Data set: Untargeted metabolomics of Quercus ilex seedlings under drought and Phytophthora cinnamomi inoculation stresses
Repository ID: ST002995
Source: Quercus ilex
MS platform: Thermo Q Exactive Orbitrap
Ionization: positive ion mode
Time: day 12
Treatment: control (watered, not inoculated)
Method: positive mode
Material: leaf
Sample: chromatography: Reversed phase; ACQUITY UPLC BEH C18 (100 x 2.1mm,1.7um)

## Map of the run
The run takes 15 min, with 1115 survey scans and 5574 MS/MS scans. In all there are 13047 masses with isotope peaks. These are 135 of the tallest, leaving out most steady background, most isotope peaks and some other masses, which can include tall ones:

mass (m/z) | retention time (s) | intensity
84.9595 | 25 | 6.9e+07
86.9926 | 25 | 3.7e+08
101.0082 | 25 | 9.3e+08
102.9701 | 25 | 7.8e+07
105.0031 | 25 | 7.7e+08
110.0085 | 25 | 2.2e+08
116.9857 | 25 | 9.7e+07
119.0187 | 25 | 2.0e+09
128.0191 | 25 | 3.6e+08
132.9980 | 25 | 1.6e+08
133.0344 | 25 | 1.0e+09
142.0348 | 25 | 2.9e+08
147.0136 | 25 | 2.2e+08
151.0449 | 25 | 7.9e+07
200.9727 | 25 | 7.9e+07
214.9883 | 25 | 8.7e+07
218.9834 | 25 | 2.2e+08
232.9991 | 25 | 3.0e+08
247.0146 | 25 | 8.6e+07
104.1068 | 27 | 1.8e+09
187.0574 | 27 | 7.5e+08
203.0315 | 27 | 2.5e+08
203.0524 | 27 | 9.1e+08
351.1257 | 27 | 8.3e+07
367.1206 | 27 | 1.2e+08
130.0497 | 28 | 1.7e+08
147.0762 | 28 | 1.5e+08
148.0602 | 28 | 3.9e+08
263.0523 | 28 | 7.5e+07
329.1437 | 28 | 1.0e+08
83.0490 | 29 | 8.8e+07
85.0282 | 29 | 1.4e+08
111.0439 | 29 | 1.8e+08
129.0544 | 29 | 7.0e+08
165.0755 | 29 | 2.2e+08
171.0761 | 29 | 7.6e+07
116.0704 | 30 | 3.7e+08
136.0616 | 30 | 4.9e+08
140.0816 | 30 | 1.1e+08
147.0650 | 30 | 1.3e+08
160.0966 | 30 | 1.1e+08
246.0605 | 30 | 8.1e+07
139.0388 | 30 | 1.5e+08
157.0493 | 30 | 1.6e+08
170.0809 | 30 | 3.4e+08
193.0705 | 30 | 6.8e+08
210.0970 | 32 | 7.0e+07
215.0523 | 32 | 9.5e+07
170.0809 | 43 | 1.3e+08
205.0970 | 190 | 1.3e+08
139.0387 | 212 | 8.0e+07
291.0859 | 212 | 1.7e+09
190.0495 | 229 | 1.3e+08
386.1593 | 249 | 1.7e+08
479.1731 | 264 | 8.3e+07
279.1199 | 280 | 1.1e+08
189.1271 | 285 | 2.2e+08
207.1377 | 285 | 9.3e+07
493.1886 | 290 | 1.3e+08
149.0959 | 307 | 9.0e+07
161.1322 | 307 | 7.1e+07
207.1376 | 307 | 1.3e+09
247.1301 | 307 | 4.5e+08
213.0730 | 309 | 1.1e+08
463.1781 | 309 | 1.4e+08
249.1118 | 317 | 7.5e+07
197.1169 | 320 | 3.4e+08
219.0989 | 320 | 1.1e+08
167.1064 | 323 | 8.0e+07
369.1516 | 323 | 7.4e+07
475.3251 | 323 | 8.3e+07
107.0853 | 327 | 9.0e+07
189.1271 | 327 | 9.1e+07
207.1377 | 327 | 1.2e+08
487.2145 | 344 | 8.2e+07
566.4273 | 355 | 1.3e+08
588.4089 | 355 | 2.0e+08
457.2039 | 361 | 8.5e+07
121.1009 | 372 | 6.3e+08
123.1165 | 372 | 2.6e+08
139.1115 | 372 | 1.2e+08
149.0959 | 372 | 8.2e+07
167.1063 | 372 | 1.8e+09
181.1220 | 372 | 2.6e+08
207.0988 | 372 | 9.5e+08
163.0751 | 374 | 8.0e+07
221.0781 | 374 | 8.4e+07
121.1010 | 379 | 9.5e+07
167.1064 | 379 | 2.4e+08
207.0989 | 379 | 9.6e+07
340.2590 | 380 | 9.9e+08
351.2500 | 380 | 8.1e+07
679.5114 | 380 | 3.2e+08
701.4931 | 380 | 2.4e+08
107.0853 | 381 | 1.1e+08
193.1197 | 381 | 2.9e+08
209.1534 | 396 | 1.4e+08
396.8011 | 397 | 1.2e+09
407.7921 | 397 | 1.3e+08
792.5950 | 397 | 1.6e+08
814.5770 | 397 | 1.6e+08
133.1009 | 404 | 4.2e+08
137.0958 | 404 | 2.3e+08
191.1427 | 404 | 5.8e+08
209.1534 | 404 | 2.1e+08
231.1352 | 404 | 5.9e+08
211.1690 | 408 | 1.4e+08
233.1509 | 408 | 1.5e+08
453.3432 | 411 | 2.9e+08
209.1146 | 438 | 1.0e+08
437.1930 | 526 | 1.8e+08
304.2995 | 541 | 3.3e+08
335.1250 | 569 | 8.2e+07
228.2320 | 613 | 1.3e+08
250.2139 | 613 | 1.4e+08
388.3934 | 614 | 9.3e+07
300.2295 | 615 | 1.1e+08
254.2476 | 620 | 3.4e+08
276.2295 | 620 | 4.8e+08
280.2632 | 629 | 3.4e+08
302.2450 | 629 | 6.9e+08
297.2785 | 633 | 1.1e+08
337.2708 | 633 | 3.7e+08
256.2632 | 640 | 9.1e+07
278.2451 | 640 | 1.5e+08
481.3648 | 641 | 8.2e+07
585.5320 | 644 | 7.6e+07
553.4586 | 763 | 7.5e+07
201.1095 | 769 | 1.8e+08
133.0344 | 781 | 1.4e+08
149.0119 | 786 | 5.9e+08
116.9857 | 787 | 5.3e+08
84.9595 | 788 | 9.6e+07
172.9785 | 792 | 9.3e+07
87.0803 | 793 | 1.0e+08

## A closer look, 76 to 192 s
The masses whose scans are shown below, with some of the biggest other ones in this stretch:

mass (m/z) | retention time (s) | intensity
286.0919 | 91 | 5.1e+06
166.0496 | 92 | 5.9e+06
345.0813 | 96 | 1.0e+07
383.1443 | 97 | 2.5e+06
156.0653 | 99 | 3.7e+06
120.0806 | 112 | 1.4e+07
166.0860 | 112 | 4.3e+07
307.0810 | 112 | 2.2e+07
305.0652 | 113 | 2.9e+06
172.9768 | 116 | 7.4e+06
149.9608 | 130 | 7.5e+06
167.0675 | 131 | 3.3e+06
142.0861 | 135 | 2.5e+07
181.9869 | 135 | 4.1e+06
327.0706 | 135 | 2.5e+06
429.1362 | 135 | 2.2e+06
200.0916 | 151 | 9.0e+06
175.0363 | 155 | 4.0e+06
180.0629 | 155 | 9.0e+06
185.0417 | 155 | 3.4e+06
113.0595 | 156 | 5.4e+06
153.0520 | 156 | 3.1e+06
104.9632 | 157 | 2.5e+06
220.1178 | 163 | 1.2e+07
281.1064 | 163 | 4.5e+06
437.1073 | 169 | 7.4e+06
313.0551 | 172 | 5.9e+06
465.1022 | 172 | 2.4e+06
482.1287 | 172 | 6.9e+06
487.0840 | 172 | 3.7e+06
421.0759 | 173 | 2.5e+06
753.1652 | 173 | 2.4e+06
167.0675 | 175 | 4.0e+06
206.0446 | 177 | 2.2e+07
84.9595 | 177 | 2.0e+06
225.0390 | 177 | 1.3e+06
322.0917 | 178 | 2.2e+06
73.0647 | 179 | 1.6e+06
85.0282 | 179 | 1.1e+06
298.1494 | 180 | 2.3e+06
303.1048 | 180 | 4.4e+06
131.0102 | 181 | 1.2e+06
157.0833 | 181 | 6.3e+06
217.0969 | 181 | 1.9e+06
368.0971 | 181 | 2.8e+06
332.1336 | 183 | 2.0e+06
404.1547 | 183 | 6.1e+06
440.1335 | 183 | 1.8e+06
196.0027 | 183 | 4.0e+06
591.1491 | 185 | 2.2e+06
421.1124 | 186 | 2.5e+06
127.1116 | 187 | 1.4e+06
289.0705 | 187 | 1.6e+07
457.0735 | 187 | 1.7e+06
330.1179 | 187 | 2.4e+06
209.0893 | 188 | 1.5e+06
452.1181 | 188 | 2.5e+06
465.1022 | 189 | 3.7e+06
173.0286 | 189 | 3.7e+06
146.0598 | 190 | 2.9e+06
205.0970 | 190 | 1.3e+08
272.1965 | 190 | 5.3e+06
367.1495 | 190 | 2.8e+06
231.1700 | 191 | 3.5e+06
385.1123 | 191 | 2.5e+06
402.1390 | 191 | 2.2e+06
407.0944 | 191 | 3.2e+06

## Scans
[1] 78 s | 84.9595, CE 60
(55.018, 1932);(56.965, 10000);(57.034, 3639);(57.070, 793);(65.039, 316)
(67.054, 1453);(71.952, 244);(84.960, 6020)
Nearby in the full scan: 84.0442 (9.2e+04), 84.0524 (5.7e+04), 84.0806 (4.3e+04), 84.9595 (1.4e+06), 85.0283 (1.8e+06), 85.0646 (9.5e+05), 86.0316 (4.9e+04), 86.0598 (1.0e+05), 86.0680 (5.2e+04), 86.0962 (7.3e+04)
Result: Likely inorganic or metal-containing ion. The spectrum may be mixed.

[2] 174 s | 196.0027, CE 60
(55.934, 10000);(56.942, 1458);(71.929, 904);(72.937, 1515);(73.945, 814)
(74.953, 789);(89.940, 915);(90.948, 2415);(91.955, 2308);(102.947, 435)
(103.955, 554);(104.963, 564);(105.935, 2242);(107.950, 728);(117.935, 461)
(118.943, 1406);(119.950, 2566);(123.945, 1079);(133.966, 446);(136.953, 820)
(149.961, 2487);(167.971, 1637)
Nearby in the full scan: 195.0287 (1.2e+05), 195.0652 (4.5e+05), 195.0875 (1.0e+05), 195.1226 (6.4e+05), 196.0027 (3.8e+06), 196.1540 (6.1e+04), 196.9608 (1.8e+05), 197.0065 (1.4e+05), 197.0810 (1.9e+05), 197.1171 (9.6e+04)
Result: Likely inorganic or metal-containing ion.

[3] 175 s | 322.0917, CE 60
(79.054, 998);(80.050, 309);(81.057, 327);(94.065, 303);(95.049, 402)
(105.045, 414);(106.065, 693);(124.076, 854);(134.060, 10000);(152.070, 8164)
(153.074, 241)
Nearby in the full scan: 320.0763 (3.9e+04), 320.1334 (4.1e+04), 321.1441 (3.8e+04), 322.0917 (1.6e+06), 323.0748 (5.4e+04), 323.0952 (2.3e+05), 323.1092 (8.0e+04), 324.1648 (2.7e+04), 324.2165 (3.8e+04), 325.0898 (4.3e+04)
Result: Best ion formula, uncertain: C15H16NO7+.
Annotated peaks: 79.054 C6H7+; 95.049 C6H7O+; 106.065 C7H8N+; 124.076 C7H10NO+ (C8H6O6 lost); 134.060 C8H8NO+ (C7H8O6 lost); 152.070 C8H10NO2+ (C7H6O5 lost)

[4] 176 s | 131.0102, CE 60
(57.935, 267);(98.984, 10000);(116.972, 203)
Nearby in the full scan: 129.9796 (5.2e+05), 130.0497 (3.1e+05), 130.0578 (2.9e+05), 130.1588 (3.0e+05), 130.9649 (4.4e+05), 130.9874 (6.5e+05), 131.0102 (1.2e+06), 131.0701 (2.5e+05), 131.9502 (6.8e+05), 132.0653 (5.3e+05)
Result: Likely inorganic or metal-containing ion. The spectrum may be mixed.

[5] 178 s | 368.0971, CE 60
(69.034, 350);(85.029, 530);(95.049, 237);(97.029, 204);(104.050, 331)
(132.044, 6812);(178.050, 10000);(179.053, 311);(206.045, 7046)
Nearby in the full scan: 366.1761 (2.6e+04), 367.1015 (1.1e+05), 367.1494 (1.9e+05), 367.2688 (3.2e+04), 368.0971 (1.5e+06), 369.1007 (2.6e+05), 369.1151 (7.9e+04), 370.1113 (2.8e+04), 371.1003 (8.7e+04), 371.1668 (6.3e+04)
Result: Ion formula C16H18NO9+; adduct and structure open.
Annotated peaks: 85.029 C4H5O2+; 132.044 C8H6NO+; 178.050 C9H8NO3+ (C7H10O6 lost); 206.045 C10H8NO4+ (C6H10O5 lost)

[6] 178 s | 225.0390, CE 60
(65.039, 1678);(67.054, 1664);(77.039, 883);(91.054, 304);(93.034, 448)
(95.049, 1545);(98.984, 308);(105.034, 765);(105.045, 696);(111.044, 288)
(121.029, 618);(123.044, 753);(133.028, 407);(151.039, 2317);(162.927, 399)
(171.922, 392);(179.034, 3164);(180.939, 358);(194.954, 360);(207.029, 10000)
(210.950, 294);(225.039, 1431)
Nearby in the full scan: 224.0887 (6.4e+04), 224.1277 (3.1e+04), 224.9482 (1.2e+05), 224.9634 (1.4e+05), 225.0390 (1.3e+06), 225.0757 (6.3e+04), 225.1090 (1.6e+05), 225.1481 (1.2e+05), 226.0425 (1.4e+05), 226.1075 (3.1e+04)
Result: Likely formula C10H8O6 ([M+H]+, ion C10H9O6+).
Annotated peaks: 65.039 C5H5+ (C5H4O6 lost); 77.039 C6H5+ (C4H4O6 lost); 93.034 C6H5O+ (C4H4O5 lost); 95.049 C6H7O+ (C4H2O5 lost); 105.034 C7H5O+ (C3H4O5 lost); 121.029 C7H5O2+ (C3H4O4 lost); 123.044 C7H7O2+ (C3H2O4 lost); 133.028 C8H5O2+ (C2H4O4 lost); 151.039 C8H7O3+ (C2H2O3 lost); 179.034 C9H7O4+ (CH2O2 lost); 207.029 C10H7O5+ (H2O lost); 225.039 C10H9O6+ (precursor)

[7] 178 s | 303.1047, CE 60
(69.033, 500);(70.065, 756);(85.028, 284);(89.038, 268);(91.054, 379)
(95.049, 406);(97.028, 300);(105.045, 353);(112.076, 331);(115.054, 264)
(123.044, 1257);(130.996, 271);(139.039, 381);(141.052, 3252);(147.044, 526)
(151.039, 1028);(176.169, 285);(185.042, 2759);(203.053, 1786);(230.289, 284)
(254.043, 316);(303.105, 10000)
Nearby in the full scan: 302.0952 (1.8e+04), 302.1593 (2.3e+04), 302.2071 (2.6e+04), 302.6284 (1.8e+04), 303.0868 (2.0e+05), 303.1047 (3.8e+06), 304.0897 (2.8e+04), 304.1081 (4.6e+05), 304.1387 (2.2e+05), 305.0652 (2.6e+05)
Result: Precursor loses C6H10O5 to 141.052. By mass alone: 139.039 C7H7O3+, 123.044 C7H7O2+, 115.054 C9H7+, 105.045 C6H5N2+, 97.028 C5H5O2+, 95.049 C6H7O+, 91.054 C7H7+, 89.038 C7H5+, 85.028 C4H5O2+, 70.065 C4H8N+, 69.033 C4H5O+. Often a marker: 70.065 (proline immonium); isomers are possible.

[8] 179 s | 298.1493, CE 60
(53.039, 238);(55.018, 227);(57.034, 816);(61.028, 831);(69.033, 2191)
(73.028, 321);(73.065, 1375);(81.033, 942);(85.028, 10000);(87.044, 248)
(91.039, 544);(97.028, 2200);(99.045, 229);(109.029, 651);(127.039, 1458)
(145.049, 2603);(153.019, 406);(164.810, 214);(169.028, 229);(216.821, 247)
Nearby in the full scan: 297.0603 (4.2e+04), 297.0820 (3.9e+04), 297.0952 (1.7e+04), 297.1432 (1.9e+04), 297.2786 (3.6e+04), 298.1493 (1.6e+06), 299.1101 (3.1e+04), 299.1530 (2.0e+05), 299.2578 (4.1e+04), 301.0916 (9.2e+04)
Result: Ion formula C11H24NO8+; adduct and structure open. Likely class: Fatty Acyls.
Annotated peaks: 57.034 C3H5O+; 61.028 C2H5O2+; 69.033 C4H5O+; 73.065 C4H9O+; 81.033 C5H5O+; 85.028 C4H5O2+; 91.039 C3H7O3+; 97.028 C5H5O2+; 109.029 C6H5O2+; 127.039 C6H7O3+; 145.049 C6H9O4+; 153.019 C7H5O4+

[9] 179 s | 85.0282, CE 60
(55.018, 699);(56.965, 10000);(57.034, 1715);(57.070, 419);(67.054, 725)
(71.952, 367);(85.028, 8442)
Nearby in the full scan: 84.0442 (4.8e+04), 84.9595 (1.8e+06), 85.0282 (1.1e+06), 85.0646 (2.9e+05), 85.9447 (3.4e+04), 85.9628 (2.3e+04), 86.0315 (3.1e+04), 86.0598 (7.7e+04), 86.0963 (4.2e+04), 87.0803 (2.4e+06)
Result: Likely formula C4H4O2 ([M+H]+, ion C4H5O2+). The spectrum may be mixed.

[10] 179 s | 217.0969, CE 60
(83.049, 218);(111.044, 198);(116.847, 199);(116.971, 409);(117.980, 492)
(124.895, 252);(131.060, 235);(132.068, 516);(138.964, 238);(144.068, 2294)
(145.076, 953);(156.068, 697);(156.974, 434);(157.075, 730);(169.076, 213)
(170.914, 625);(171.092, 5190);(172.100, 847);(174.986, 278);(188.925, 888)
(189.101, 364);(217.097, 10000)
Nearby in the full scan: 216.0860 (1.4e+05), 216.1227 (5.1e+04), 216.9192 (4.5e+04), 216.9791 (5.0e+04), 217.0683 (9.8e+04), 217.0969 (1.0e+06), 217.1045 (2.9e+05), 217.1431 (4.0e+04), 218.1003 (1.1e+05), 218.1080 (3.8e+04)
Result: Ion formula C12H13N2O2+; adduct and structure open.
Annotated peaks: 83.049 C5H7O+ (C7H6N2O lost); 131.060 C8H7N2+ (C4H6O2 lost); 144.068 C9H8N2+•; 145.076 C9H9N2+ (C3H4O2 lost); 156.068 C10H8N2+•; 157.075 C10H9N2+ (C2H4O2 lost); 169.076 C11H9N2+ (CH4O2 lost); 171.092 C11H11N2+ (CH2O2 lost); 172.100 C11H12N2+•; 189.101 C11H13N2O+ (CO lost); 217.097 C12H13N2O2+ (precursor)

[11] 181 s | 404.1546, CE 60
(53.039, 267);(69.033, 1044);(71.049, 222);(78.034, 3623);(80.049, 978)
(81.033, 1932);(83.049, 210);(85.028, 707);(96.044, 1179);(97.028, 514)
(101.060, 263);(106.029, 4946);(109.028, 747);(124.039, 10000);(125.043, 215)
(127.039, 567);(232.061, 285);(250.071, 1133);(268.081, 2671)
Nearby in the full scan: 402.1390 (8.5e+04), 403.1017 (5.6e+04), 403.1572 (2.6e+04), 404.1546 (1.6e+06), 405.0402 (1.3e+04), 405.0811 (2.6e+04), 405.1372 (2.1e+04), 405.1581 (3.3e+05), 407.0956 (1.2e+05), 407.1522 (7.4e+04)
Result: Ion formula C17H26NO10+; adduct and structure open.
Annotated peaks: 69.033 C4H5O+; 78.034 C5H4N+; 80.049 C5H6N+; 81.033 C5H5O+; 85.028 C4H5O2+; 96.044 C5H6NO+; 97.028 C5H5O2+; 106.029 C6H4NO+; 109.028 C6H5O2+; 124.039 C6H6NO2+; 127.039 C6H7O3+; 268.081 C12H14NO6+ (C5H12O4 lost)

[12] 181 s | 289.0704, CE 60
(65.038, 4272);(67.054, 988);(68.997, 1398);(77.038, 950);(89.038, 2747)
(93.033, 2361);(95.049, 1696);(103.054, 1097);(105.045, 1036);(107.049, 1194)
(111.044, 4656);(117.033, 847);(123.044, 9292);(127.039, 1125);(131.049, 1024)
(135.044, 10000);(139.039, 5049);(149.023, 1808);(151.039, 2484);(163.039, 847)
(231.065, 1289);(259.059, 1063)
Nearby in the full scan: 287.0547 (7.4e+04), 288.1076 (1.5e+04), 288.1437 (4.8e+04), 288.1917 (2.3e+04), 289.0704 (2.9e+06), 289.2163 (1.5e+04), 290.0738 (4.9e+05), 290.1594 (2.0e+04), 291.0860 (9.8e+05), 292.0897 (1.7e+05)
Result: Likely formula C15H12O6 ([M+H]+, ion C15H13O6+).
Chance of each structure for C15H12O6 [M+H]+: 0.11 2-(3,4-dihydroxyphenyl)-2H-chromene-3,5,7-triol, OC1=Cc2c(O)cc(O)cc2OC1c1ccc(O)c(O)c1; 0.03 O=C1Oc2cc(O)cc(O)c2CC1c1ccc(O)cc1O; 0.03 2-(2,6-dihydroxyphenyl)-5,7-dihydroxy-4H-chromen-3-one, O=C1Cc2c(O)cc(O)cc2OC1c1c(O)cccc1O; 0.83 none of these
Annotated peaks: 65.038 C5H5+; 67.054 C5H7+; 68.997 C3HO2+; 77.038 C6H5+; 89.038 C7H5+; 93.033 C6H5O+ (C9H8O5 lost); 95.049 C6H7O+ (C9H6O5 lost); 103.054 C8H7+ (C7H6O6 lost); 107.049 C7H7O+ (C8H6O5 lost); 111.044 C6H7O2+ (C9H6O4 lost); 117.033 C8H5O+ (C7H8O5 lost); 123.044 C7H7O2+ (C8H6O4 lost); 127.039 C6H7O3+ (C9H6O3 lost); 131.049 C9H7O+ (C6H6O5 lost); 135.044 C8H7O2+ (C7H6O4 lost); 139.039 C7H7O3+ (C8H6O3 lost); 149.023 C8H5O3+ (C7H8O3 lost); 151.039 C8H7O3+ (C7H6O3 lost); 163.039 C9H7O3+ (C6H6O3 lost); 231.065 C13H11O4+ (C2H2O2 lost); 259.059 C14H11O5+ (CH2O lost)

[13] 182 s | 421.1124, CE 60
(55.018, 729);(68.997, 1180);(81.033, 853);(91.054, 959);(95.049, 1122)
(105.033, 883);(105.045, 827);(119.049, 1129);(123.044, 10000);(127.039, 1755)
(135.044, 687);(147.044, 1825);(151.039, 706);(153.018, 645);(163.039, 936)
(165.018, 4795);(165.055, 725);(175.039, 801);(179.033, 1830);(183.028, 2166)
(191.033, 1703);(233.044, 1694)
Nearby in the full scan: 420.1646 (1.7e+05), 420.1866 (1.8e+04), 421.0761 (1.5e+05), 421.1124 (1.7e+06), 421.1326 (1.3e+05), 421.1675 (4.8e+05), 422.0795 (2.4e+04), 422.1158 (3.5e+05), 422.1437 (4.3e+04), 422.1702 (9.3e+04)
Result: Likely formula C20H20O10 ([M+H]+, ion C20H21O10+).
Annotated peaks: 55.018 C3H3O+; 68.997 C3HO2+; 81.033 C5H5O+; 91.054 C7H7+; 95.049 C6H7O+; 105.033 C7H5O+; 119.049 C8H7O+; 123.044 C7H7O2+; 127.039 C6H7O3+; 135.044 C8H7O2+; 147.044 C9H7O2+; 151.039 C8H7O3+; 153.018 C7H5O4+; 163.039 C9H7O3+; 165.018 C8H5O4+; 165.055 C9H9O3+; 175.039 C10H7O3+; 179.033 C9H7O4+; 183.028 C8H7O5+; 191.033 C10H7O4+; 233.044 C12H9O5+ (C8H12O5 lost)

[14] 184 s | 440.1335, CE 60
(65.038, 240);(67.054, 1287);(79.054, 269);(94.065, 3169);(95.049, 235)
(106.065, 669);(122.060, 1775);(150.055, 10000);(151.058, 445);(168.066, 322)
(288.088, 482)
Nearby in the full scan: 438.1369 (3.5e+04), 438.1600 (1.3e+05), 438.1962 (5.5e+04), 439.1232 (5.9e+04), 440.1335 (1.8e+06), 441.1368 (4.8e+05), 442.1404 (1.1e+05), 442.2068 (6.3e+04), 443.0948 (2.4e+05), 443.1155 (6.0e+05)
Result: By mass alone: 122.060 C7H8NO+, 106.065 C7H8N+, 94.065 C6H8N+, 67.054 C5H7+.

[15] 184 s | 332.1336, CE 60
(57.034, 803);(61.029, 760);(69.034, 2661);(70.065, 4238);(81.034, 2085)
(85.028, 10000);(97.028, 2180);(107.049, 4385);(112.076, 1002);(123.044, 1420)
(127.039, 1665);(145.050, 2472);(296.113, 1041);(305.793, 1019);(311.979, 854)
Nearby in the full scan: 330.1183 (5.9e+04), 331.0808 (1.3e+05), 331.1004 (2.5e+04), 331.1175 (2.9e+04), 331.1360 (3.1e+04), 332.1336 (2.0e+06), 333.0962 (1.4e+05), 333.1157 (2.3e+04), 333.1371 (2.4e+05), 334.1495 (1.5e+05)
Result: Ion formula C14H22NO8+; adduct and structure open.
Annotated peaks: 57.034 C3H5O+; 61.029 C2H5O2+; 69.034 C4H5O+; 81.034 C5H5O+; 85.028 C4H5O2+; 97.028 C5H5O2+; 107.049 C7H7O+; 123.044 C7H7O2+; 127.039 C6H7O3+; 145.050 C6H9O4+ (C8H13NO4 lost); 296.113 C14H18NO6+ (2 H2O lost)

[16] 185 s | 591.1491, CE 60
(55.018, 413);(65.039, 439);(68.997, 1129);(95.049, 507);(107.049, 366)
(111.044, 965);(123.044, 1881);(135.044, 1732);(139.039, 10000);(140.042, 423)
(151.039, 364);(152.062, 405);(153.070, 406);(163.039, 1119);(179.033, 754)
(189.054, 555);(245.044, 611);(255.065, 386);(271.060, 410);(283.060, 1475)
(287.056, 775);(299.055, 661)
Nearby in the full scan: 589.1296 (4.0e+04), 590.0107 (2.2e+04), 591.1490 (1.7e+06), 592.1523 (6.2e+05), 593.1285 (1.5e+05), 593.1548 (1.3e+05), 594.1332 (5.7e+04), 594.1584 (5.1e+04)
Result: Likely formula C31H26O12 ([M+H]+, ion C31H27O12+).
Annotated peaks: 55.018 C3H3O+; 65.039 C5H5+; 68.997 C3HO2+; 95.049 C6H7O+; 111.044 C6H7O2+; 123.044 C7H7O2+; 135.044 C8H7O2+; 139.039 C7H7O3+; 153.070 C12H9+; 163.039 C9H7O3+; 179.033 C9H7O4+; 189.054 C11H9O3+; 245.044 C13H9O5+; 271.060 C15H11O5+; 283.060 C16H11O5+; 287.056 C15H11O6+; 299.055 C16H11O6+

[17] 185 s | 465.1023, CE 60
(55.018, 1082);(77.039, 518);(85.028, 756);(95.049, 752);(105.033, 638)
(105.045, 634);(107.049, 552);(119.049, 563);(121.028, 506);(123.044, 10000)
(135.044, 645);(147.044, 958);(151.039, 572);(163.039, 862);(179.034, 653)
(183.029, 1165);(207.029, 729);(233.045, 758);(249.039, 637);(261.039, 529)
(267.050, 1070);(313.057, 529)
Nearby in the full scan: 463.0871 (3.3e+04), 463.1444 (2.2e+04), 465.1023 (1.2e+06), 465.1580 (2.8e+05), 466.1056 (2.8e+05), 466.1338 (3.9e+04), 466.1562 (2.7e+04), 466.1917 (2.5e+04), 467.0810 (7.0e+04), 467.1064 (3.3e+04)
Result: Ion formula C21H21O12+; adduct and structure open.
Annotated peaks: 55.018 C3H3O+; 77.039 C6H5+; 85.028 C4H5O2+; 95.049 C6H7O+; 105.033 C7H5O+; 107.049 C7H7O+; 119.049 C8H7O+; 121.028 C7H5O2+; 123.044 C7H7O2+; 135.044 C8H7O2+; 147.044 C9H7O2+; 151.039 C8H7O3+; 163.039 C9H7O3+; 179.034 C9H7O4+; 183.029 C8H7O5+; 207.029 C10H7O5+; 249.039 C12H9O6+; 261.039 C13H9O6+; 267.050 C12H11O7+ (C9H10O5 lost)

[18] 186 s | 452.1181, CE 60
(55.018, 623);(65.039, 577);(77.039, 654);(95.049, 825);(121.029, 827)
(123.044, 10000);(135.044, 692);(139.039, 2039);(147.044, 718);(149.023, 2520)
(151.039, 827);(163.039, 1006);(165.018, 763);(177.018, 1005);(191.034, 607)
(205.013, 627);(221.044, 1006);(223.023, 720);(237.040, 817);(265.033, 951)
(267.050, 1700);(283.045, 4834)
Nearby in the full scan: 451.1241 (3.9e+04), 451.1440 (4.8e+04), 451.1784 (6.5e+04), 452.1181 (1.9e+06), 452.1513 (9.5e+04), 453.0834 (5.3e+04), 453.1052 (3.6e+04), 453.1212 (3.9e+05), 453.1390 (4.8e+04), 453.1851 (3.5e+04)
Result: Likely formula C20H18O11 ([M+NH4]+, ion C20H22NO11+).
Annotated peaks: 55.018 C3H3O+; 65.039 C5H5+; 77.039 C6H5+; 95.049 C6H7O+; 121.029 C7H5O2+; 123.044 C7H7O2+; 135.044 C8H7O2+; 139.039 C7H7O3+; 147.044 C9H7O2+; 149.023 C8H5O3+; 151.039 C8H7O3+; 163.039 C9H7O3+; 165.018 C8H5O4+; 177.018 C9H5O4+; 191.034 C10H7O4+; 221.044 C11H9O5+; 223.023 C10H7O6+; 237.040 C11H9O6+; 265.033 C12H9O7+ (C8H13NO4 lost); 267.050 C12H11O7+ (C8H11NO4 lost); 283.045 C12H11O8+ (C8H11NO3 lost)

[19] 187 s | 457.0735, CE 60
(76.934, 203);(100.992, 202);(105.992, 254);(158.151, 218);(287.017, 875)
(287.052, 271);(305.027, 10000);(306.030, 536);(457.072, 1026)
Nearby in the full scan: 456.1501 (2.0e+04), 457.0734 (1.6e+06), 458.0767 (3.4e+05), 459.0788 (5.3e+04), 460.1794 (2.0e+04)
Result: Elutes with scan 18, and the two masses fit one molecule, C20H18O11, as [M+NH4]+ there and [M+Na]+ here. So this ion is probably C20H18NaO11+.
Annotated peaks: 287.017 C12H8NaO7+ (C8H10O4 lost); 305.027 C12H10NaO8+ (C8H8O3 lost); 457.072 C20H18NaO11+ (precursor)

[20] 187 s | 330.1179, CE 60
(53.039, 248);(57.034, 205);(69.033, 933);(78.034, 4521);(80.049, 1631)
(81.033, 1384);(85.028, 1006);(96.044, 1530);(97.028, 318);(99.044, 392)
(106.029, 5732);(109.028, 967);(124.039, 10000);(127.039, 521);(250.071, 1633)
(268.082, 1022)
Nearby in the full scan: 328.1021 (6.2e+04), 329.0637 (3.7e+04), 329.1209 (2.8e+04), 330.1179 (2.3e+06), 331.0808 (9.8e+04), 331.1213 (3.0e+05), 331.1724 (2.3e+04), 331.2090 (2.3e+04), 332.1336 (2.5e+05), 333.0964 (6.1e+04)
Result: Ion formula C14H20NO8+; adduct and structure open.
Annotated peaks: 69.033 C4H5O+; 78.034 C5H4N+; 80.049 C5H6N+; 81.033 C5H5O+; 85.028 C4H5O2+; 96.044 C5H6NO+; 106.029 C6H4NO+; 109.028 C6H5O2+; 124.039 C6H6NO2+; 127.039 C6H7O3+; 250.071 C12H12NO5+; 268.082 C12H14NO6+ (C2H6O2 lost)

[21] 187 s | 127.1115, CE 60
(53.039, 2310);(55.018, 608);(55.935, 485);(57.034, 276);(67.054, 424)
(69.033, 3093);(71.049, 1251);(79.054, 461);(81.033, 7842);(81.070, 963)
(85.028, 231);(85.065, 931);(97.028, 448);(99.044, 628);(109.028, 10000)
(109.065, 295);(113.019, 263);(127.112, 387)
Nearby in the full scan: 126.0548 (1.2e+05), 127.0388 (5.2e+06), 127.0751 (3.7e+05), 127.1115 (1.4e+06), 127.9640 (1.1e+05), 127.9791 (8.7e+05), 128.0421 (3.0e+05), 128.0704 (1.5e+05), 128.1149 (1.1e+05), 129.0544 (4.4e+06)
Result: Likely formula C8H14O ([M+H]+, ion C8H15O+). Much of the strong signal is not assigned to this ion. The spectrum may be mixed.

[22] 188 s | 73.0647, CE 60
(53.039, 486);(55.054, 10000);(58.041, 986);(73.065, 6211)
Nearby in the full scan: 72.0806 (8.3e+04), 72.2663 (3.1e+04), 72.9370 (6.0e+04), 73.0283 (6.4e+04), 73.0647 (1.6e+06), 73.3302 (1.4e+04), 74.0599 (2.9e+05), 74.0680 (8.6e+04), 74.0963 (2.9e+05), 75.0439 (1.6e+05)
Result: Likely formula C4H8O ([M+H]+, ion C4H9O+).
Chance of each structure for C4H8O [M+H]+: 0.30 Butanone, CCC(C)=O; 0.11 2-methylpropanal, CC(C)C=O; 0.59 none of these
Annotated peaks: 55.054 C4H7+ (H2O lost); 73.065 C4H9O+ (precursor)

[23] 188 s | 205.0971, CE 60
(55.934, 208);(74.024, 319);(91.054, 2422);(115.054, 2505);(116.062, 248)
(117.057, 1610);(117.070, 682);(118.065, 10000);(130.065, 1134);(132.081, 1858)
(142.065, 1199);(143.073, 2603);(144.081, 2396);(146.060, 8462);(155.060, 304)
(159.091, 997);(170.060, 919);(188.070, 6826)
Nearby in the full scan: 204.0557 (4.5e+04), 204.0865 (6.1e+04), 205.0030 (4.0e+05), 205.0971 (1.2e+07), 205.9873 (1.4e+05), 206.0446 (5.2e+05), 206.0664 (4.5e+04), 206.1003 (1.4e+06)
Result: Level 2: Tryptophan | C11H12N2O2 | [M+H]+ | NC(Cc1c[nH]c2ccccc12)C(=O)O.
Annotated peaks: 91.054 C7H7+ (C4H6N2O2 lost); 115.054 C9H7+ (C2H6N2O2 lost); 117.057 C8H7N+•; 118.065 C8H8N+ (piece *c1c[nH]c2ccccc12); 130.065 C9H8N+ indolylmethyl (quinolinium); 132.081 C9H10N+ (piece *Cc1c[nH]c2ccccc12); 142.065 C10H8N+ (CH5NO2 lost); 143.073 C10H9N+•; 144.081 C10H10N+ (CH3NO2 lost); 146.060 C9H8NO+ (C2H5NO lost); 159.091 C10H11N2+ tryptophan immonium; 170.060 C11H8NO+ (H2O + NH3 lost); 188.070 C11H10NO2+ (NH3 lost)

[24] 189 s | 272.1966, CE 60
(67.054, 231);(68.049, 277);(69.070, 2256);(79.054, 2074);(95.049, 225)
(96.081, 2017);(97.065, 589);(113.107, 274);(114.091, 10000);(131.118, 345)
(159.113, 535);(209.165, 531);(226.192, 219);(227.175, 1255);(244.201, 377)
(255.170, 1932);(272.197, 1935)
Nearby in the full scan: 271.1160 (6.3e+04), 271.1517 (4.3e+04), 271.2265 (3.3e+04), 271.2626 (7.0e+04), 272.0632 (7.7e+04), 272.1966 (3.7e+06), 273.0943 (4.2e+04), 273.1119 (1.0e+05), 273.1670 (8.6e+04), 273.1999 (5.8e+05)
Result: Likely formula C13H25N3O3 ([M+H]+, ion C13H26N3O3+).
Chance of each structure for C13H25N3O3 [M+H]+: 0.12 NC(=O)CCCCCNC(=O)CCCCCNC=O (in silico); 0.88 none of these
Annotated peaks: 69.070 C5H9+; 79.054 C6H7+ (C7H19N3O3 lost); 96.081 C6H10N+ (C7H16N2O3 lost); 97.065 C6H9O+ (C7H17N3O2 lost); 114.091 C6H12NO+ (C7H14N2O2 lost); 159.113 C7H15N2O2+ (C6H11NO lost); 209.165 C12H21N2O+ (CH5NO2 lost); 227.175 C12H23N2O2+ (CH3NO lost); 255.170 C13H23N2O3+ (NH3 lost); 272.197 C13H26N3O3+ (precursor)

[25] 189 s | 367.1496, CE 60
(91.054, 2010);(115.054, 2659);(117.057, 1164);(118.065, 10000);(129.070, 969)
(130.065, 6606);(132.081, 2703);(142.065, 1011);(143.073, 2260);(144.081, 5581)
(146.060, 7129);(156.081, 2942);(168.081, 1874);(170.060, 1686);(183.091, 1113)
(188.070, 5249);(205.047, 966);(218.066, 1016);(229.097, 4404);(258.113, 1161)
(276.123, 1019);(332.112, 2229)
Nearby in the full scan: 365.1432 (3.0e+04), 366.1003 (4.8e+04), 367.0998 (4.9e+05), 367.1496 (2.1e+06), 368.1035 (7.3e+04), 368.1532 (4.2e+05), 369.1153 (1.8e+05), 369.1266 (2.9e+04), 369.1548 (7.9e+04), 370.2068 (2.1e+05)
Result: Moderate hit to 1-beta-D-Glucopyranosyl-L-tryptophan, NC(Cc1cn(C2OC(CO)C(O)C(O)C2O)c2ccccc12)C(=O)O; C17H22N2O7 as [M+H]+. The formula is firmer than the structure.
Annotated peaks: 118.065 C8H8N+; 129.070 C10H9+; 130.065 C9H8N+; 132.081 C9H10N+; 143.073 C10H9N+•; 144.081 C10H10N+; 146.060 C9H8NO+; 156.081 C11H10N+; 168.081 C12H10N+ (C5H13NO7 lost); 170.060 C11H8NO+ (C6H15NO6 lost); 183.091 C12H11N2+ (C5H12O7 lost); 188.070 C11H10NO2+ (C6H13NO5 lost); 218.066 C8H12NO6+ (C9H11NO lost); 229.097 C13H13N2O2+ (C4H10O5 lost); 258.113 C15H16NO3+ (C2H7NO4 lost); 276.123 C15H18NO4+ (C2H5NO3 lost); 332.112 C17H18NO6+ (H2O + NH3 lost)

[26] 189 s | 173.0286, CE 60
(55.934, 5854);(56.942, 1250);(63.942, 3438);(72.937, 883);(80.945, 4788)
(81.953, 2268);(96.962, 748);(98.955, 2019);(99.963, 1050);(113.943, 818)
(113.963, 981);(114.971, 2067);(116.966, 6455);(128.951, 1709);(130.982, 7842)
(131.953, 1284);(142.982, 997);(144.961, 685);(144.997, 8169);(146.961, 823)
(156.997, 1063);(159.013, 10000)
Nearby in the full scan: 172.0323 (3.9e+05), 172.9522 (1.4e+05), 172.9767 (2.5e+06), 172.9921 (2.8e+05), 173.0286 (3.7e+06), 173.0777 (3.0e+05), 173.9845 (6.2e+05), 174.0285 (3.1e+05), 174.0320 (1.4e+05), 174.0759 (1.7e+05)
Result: Likely inorganic or metal-containing ion.

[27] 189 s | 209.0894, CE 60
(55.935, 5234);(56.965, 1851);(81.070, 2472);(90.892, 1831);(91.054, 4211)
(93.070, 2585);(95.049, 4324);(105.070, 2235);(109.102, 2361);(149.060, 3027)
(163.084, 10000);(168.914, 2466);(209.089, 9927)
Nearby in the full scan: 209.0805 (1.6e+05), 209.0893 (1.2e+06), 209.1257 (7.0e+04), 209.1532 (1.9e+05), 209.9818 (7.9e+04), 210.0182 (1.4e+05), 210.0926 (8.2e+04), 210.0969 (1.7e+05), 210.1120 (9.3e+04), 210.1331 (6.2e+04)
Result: Precursor loses CH2O2 to 163.084. By mass alone: 95.049 C6H7O+, 81.070 C6H9+.

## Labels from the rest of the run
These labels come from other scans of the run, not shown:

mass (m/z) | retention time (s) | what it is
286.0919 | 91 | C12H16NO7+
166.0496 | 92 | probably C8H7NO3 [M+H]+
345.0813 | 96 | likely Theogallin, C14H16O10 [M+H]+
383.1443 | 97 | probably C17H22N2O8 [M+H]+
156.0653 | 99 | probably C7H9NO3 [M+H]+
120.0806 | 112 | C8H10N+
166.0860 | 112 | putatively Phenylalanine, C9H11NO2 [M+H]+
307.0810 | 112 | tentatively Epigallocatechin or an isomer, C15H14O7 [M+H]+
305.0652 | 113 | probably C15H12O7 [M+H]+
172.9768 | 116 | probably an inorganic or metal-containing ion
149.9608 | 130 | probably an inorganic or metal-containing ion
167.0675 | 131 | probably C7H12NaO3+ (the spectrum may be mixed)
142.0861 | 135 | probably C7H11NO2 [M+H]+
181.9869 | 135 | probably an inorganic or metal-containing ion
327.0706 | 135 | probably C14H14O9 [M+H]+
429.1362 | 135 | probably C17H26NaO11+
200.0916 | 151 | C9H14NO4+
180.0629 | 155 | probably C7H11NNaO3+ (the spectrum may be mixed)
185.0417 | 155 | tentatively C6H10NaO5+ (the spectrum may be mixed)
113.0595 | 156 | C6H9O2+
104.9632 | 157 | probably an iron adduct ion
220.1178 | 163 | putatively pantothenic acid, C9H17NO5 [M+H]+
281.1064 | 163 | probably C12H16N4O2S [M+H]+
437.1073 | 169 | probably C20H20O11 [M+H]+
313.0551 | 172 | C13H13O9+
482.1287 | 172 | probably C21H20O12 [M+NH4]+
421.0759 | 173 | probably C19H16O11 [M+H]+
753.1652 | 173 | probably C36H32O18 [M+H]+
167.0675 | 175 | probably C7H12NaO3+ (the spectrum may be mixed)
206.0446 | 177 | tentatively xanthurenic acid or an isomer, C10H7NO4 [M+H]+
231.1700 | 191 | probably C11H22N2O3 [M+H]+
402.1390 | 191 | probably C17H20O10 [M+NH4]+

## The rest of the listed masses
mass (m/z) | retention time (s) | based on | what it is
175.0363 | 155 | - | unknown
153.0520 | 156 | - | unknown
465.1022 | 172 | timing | probably [M+H]+ of the molecule that gives 482.1287 (C21H20O12)
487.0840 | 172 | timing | probably [M+Na]+ of the molecule that gives 482.1287 (C21H20O12)
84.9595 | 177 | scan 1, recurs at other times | probably an inorganic or metal-containing ion (perhaps background, or a peak's tail)
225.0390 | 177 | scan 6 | probably C10H8O6 [M+H]+
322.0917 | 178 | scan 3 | tentatively C15H16NO7+
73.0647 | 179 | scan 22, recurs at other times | probably C4H8O [M+H]+ (perhaps background, or a peak's tail)
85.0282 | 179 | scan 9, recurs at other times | probably C4H4O2 [M+H]+ (the spectrum may be mixed) (perhaps background, or a peak's tail)
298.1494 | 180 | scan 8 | C11H24NO8+
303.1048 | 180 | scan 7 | unknown
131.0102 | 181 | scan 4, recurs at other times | probably an inorganic or metal-containing ion (perhaps background, or a peak's tail)
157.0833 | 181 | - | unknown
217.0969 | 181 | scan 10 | C12H13N2O2+
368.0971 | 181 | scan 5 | C16H18NO9+
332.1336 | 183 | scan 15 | C14H22NO8+
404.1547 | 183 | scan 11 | C17H26NO10+
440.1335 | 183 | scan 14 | unknown
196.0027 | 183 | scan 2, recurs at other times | probably an inorganic or metal-containing ion (perhaps background, or a peak's tail)
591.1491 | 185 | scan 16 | probably C31H26O12 [M+H]+
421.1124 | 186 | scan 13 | probably C20H20O10 [M+H]+
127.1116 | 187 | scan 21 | probably C8H14O [M+H]+ (the spectrum may be mixed)
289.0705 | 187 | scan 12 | probably C15H12O6 [M+H]+
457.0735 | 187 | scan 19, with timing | probably [M+Na]+ of the molecule that gives 452.1181 (C20H18O11)
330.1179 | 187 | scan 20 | C14H20NO8+
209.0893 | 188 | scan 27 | unknown
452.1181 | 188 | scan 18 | probably C20H18O11 [M+NH4]+
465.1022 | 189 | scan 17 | C21H21O12+
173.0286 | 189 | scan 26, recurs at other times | probably an inorganic or metal-containing ion (perhaps background, or a peak's tail)
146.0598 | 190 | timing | probably an in-source fragment of the molecule that gives 205.0970 (putatively Tryptophan)
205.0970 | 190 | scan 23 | putatively Tryptophan, C11H12N2O2 [M+H]+
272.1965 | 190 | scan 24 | probably C13H25N3O3 [M+H]+
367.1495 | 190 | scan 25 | tentatively 1-beta-D-Glucopyranosyl-L-tryptophan or an isomer, C17H22N2O7 [M+H]+
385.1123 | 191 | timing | probably [M+H]+ of the molecule that gives 402.1390 (C17H20O10)
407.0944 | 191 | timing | probably [M+Na]+ of the molecule that gives 402.1390 (C17H20O10)

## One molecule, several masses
- At 172 s, 3 masses probably come from one molecule, C21H20O12: 482.1287 [M+NH4]+, 465.1022 [M+H]+ and 487.0840 [M+Na]+.
- At 188 s, 2 masses probably come from one molecule, C20H18O11: 452.1181 [M+NH4]+ and 457.0735 [M+Na]+.
- At 190 s, 2 masses probably come from one molecule, putatively Tryptophan (C11H12N2O2): 205.0970 [M+H]+ and 146.0598 fragment.
- At 191 s, 3 masses probably come from one molecule, C17H20O10: 402.1390 [M+NH4]+, 385.1123 [M+H]+ and 407.0944 [M+Na]+.